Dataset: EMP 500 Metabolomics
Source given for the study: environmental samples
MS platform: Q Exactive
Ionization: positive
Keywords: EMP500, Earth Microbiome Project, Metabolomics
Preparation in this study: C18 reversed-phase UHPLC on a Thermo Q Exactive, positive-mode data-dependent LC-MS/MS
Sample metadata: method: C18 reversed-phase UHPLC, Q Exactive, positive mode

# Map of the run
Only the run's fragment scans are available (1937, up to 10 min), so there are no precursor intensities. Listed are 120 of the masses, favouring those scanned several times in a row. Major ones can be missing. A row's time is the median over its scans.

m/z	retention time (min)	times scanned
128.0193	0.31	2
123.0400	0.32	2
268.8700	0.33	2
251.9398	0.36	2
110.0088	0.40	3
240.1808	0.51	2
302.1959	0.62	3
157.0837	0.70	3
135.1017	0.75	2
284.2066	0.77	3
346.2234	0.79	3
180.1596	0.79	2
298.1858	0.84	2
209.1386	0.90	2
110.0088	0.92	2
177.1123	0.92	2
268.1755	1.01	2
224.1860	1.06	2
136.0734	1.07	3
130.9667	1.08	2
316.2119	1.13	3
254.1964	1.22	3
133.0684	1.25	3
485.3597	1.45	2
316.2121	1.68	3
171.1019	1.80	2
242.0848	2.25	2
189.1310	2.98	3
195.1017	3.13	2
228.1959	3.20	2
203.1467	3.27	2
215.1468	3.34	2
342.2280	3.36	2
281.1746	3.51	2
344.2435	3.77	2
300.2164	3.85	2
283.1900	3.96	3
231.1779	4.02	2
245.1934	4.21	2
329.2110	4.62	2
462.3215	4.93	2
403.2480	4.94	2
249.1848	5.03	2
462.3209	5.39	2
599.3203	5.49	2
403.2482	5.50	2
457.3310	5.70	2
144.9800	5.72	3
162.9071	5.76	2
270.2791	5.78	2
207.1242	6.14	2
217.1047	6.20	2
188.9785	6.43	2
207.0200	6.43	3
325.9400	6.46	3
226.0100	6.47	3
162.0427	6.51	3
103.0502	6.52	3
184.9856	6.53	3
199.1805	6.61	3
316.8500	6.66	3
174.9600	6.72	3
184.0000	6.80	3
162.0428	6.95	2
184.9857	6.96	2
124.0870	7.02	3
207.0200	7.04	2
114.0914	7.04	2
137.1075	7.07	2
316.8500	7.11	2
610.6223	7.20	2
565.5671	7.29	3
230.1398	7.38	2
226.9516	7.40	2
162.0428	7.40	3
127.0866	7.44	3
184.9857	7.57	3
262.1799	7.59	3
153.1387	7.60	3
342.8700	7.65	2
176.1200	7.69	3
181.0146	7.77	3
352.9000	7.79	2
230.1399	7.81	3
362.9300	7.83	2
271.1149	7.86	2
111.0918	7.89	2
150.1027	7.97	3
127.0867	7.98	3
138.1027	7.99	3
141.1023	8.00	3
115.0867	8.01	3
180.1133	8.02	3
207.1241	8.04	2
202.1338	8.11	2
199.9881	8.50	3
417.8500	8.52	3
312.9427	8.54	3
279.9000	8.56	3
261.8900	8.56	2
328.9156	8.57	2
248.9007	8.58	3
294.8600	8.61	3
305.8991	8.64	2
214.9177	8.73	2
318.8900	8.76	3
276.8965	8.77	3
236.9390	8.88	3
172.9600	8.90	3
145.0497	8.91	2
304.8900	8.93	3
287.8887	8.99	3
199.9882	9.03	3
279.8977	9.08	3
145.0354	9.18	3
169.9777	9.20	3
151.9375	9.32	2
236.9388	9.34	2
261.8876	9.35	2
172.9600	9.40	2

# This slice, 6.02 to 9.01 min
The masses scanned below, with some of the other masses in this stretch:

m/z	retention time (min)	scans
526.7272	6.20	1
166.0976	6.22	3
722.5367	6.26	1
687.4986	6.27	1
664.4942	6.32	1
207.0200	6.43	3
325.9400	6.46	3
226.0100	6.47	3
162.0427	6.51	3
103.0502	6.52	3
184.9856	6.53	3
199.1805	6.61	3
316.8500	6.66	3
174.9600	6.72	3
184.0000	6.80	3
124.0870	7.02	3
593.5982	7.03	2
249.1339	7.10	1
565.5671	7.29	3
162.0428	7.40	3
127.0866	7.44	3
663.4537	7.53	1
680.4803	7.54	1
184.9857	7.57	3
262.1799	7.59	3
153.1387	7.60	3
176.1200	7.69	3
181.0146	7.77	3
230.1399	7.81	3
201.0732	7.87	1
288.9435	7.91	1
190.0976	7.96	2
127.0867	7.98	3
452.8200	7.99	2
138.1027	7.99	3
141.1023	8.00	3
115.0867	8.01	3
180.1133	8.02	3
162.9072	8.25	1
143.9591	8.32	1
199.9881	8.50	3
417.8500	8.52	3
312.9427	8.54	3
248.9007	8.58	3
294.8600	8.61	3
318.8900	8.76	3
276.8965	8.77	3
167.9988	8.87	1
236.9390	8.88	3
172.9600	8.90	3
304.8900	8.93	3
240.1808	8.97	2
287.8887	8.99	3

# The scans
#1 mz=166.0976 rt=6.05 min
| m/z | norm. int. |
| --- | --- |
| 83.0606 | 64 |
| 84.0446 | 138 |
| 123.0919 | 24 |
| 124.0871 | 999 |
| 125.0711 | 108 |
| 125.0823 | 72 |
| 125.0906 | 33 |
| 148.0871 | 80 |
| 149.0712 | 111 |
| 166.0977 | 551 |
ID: The ion is C8H12N3O+.
Assigned peaks: m/z 166.0977 C8H12N3O+ (precursor) | m/z 149.0712 C8H9N2O+ | m/z 148.0871 C8H10N3+ | m/z 125.0711 C6H9N2O+ | m/z 124.0871 C6H10N3+ | m/z 84.0446 C4H6NO+ | m/z 83.0606 C4H7N2+

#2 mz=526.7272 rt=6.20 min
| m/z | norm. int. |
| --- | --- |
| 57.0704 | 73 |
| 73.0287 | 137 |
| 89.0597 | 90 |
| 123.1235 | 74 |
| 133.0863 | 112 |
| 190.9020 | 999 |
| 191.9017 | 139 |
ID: By mass alone: 133.0863 C6H13O3+, 89.0597 C4H9O2+, 73.0287 C3H5O2+, 57.0704 C4H9+.

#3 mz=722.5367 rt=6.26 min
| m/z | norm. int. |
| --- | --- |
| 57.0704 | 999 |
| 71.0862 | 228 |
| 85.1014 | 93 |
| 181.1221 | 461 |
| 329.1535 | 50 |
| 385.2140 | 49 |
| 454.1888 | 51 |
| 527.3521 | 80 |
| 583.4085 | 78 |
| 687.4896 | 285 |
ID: By mass alone: 85.1014 C6H13+, 71.0862 C5H11+, 57.0704 C4H9+.

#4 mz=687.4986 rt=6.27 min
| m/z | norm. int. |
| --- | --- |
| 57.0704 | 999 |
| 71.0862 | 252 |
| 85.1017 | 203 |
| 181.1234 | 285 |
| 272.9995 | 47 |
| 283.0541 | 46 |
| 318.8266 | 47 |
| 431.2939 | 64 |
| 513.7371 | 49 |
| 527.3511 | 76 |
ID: Formula candidates: C45H67O5+, score 0.42; C38H72O8P+, score 0.36; C37H71N2O7S+, score 0.21. By mass alone: 85.1017 C6H13+, 71.0862 C5H11+, 57.0704 C4H9+.

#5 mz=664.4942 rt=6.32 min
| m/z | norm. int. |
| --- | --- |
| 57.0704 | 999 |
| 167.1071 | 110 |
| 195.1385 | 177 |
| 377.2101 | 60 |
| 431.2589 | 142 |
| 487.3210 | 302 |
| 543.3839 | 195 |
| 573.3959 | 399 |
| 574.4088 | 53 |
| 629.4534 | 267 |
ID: C42H66NO5+; most likely C42H62O5 as [M+NH4]+. No structure assigned.

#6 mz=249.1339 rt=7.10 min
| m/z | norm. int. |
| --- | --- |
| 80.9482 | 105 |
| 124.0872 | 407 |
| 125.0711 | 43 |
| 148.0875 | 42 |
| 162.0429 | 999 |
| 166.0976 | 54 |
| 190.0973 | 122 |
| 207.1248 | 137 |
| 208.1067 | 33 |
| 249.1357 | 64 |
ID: Formula candidates: C12H17N4O2+, score 0.21. By mass alone: 166.0976 C8H12N3O+.

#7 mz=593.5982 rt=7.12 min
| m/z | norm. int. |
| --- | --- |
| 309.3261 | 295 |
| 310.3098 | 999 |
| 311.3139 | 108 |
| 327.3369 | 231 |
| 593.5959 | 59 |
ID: The ion is C38H77N2O2+. Likely class: Fatty Acyls.
Assigned peaks: m/z 593.5959 C38H77N2O2+ (precursor) | m/z 327.3369 C20H43N2O+ | m/z 310.3098 C20H40NO+ | m/z 309.3261 C20H41N2+

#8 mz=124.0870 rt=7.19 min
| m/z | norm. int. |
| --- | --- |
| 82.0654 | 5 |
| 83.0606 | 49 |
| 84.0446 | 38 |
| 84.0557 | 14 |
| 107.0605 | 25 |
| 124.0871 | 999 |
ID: The ion is C6H10N3+.
Assigned peaks: m/z 124.0871 C6H10N3+ (precursor) | m/z 107.0605 C6H7N2+ | m/z 84.0557 C3H6N3+ | m/z 83.0606 C4H7N2+ | m/z 82.0654 C5H8N+

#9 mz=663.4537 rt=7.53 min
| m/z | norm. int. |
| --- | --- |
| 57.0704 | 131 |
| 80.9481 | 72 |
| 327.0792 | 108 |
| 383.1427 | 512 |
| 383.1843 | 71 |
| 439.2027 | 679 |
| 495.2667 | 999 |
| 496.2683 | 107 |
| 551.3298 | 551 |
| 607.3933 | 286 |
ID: The ion is C42H64O4P+. Likely class: Organic phosphoric acids and derivatives.
Assigned peaks: m/z 607.3933 C38H56O4P+ | m/z 551.3298 C34H48O4P+ | m/z 495.2667 C30H40O4P+ | m/z 439.2027 C26H32O4P+ | m/z 383.1427 C22H24O4P+ | m/z 57.0704 C4H9+

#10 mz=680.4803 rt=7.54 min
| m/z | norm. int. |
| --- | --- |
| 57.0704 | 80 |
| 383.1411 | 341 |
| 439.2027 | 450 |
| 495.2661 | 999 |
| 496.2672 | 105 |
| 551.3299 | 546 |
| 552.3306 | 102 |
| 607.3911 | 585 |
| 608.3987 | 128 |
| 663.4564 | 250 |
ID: Likely Tris(2,4-di-tert-butylphenyl)phosphate, CC(C)(C)c1ccc(OP(=O)(Oc2ccc(C(C)(C)C)cc2C(C)(C)C)Oc2ccc(C(C)(C)C)cc2C(C)(C)C)c(C(C)(C)C)c1 (C42H63O4P, [M+NH4]+). Likely class: Organic phosphoric acids and derivatives.
Assigned peaks: m/z 663.4564 C42H64O4P+ | m/z 608.3987 C38H57O4P+• | m/z 607.3911 C38H56O4P+ | m/z 551.3299 C34H48O4P+ | m/z 495.2661 C30H40O4P+ | m/z 439.2027 C26H32O4P+ | m/z 383.1411 C22H24O4P+ | m/z 57.0704 C4H9+ (piece *C(C)(C)C)
Possible structures for C42H63O4P [M+NH4]+ (probability): Tris(2,4-di-tert-butylphenyl)phosphate, CC(C)(C)c1ccc(OP(=O)(Oc2ccc(C(C)(C)C)cc2C(C)(C)C)Oc2ccc(C(C)(C)C)cc2C(C)(C)C)c(C(C)(C)C)c1 (85%) | other (15%)

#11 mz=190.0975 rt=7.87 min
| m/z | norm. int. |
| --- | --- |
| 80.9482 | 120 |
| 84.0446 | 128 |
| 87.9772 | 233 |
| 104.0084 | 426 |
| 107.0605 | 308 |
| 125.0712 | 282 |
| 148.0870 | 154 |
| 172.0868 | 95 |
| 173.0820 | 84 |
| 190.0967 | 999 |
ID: Ion formula probably C10H12N3O+.
Assigned peaks: m/z 190.0967 C10H12N3O+ (precursor) | m/z 172.0868 C10H10N3+ | m/z 148.0870 C8H10N3+ | m/z 125.0712 C6H9N2O+ | m/z 107.0605 C6H7N2+ | m/z 84.0446 C4H6NO+
Possible structures for C10H11N3O [M+H]+ (probability): Cc1cc(C)n2c(=O)cc(C)nc2n1 (in silico) (11%) | other (89%)

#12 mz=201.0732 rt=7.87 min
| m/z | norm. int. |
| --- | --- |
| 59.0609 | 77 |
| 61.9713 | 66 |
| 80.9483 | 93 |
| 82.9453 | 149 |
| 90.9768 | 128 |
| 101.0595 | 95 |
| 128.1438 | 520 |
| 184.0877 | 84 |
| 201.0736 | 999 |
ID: Ion formula probably C7H14NaO5+. A better scan would help confirm this.

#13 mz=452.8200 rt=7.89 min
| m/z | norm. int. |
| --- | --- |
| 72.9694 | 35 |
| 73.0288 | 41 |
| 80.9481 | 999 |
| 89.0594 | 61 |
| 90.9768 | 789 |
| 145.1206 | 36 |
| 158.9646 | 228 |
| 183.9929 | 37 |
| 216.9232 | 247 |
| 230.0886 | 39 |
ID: Reads as inorganic or metal-containing ion.

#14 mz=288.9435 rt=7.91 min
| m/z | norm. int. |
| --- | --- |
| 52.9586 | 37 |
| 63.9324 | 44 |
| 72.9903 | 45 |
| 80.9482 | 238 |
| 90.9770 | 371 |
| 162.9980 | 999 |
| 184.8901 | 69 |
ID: Reads as inorganic or metal-containing ion.

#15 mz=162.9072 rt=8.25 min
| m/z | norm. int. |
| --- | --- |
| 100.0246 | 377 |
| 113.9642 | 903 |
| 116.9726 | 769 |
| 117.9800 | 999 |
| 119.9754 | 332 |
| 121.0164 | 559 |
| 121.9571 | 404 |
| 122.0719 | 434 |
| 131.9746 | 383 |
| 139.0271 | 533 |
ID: Reads as inorganic or metal-containing ion.

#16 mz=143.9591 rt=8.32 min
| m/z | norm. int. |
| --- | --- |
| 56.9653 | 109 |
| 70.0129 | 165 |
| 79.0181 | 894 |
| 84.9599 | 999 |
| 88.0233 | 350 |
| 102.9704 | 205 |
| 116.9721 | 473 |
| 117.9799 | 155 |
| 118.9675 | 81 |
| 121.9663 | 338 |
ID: Reads as inorganic or metal-containing ion.

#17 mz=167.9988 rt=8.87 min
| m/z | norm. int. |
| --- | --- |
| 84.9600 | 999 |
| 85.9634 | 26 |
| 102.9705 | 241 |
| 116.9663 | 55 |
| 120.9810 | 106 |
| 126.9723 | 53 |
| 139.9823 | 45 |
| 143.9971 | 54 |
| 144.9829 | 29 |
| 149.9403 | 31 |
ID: Reads as inorganic or metal-containing ion.

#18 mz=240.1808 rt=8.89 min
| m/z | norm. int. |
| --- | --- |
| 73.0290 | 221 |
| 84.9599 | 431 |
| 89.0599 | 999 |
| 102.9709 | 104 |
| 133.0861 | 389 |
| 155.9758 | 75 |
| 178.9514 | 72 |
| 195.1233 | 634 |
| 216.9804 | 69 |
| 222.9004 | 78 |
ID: The ion is C10H26NO5+. This ion alone may not settle the call.
Assigned peaks: m/z 195.1233 C8H19O5+ | m/z 89.0599 C4H9O2+ | m/z 73.0290 C3H5O2+

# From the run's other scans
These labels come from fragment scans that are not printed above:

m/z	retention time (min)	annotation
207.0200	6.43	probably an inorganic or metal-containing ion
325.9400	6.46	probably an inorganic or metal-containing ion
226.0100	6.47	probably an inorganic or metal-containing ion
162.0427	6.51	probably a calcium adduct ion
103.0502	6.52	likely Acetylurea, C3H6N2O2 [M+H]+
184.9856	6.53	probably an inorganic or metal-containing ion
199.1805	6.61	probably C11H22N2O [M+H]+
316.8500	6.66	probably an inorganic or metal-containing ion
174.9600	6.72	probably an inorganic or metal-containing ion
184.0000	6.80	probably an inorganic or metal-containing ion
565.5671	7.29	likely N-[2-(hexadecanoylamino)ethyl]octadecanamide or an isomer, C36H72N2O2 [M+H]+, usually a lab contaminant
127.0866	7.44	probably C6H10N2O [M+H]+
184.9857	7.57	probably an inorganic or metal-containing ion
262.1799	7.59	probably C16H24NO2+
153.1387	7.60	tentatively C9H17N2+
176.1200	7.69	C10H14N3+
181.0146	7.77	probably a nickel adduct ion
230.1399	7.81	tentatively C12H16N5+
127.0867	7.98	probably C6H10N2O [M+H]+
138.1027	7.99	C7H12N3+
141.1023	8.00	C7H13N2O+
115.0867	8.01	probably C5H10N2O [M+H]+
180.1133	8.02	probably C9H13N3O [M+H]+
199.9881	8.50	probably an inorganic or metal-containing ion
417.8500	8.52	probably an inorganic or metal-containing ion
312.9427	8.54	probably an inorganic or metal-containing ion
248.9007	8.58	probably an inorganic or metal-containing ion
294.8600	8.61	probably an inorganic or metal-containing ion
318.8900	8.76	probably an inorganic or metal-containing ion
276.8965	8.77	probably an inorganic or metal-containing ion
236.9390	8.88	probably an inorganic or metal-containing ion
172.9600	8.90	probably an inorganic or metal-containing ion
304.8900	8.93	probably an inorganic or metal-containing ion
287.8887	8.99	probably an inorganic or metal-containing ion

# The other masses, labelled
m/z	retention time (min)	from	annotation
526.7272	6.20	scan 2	no label
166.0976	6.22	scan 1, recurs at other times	C8H12N3O+ (perhaps background, or a peak's tail)
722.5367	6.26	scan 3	no label
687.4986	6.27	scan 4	no label
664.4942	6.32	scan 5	probably C42H62O5 [M+NH4]+
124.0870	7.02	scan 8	C6H10N3+
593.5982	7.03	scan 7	C38H77N2O2+
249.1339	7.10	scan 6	no label
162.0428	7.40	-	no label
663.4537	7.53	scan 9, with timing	probably [M+H]+ of the molecule that gives 680.4803 (likely Tris(2,4-di-tert-butylphenyl)phosphate), usually a lab contaminant
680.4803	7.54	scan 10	likely Tris(2,4-di-tert-butylphenyl)phosphate, C42H63O4P [M+NH4]+, usually a lab contaminant
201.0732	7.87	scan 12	tentatively C7H14NaO5+
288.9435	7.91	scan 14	probably an inorganic or metal-containing ion
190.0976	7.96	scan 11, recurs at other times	tentatively C10H12N3O+ (perhaps background, or a peak's tail)
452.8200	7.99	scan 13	probably an inorganic or metal-containing ion
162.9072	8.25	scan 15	probably an inorganic or metal-containing ion
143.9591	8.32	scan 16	probably an inorganic or metal-containing ion
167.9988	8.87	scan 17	probably an inorganic or metal-containing ion
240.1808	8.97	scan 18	probably C10H26NO5+

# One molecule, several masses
- At 7.54 min, 2 masses probably come from one molecule, likely Tris(2,4-di-tert-butylphenyl)phosphate (C42H63O4P), usually a lab contaminant: 680.4803 [M+NH4]+ and 663.4537 [M+H]+.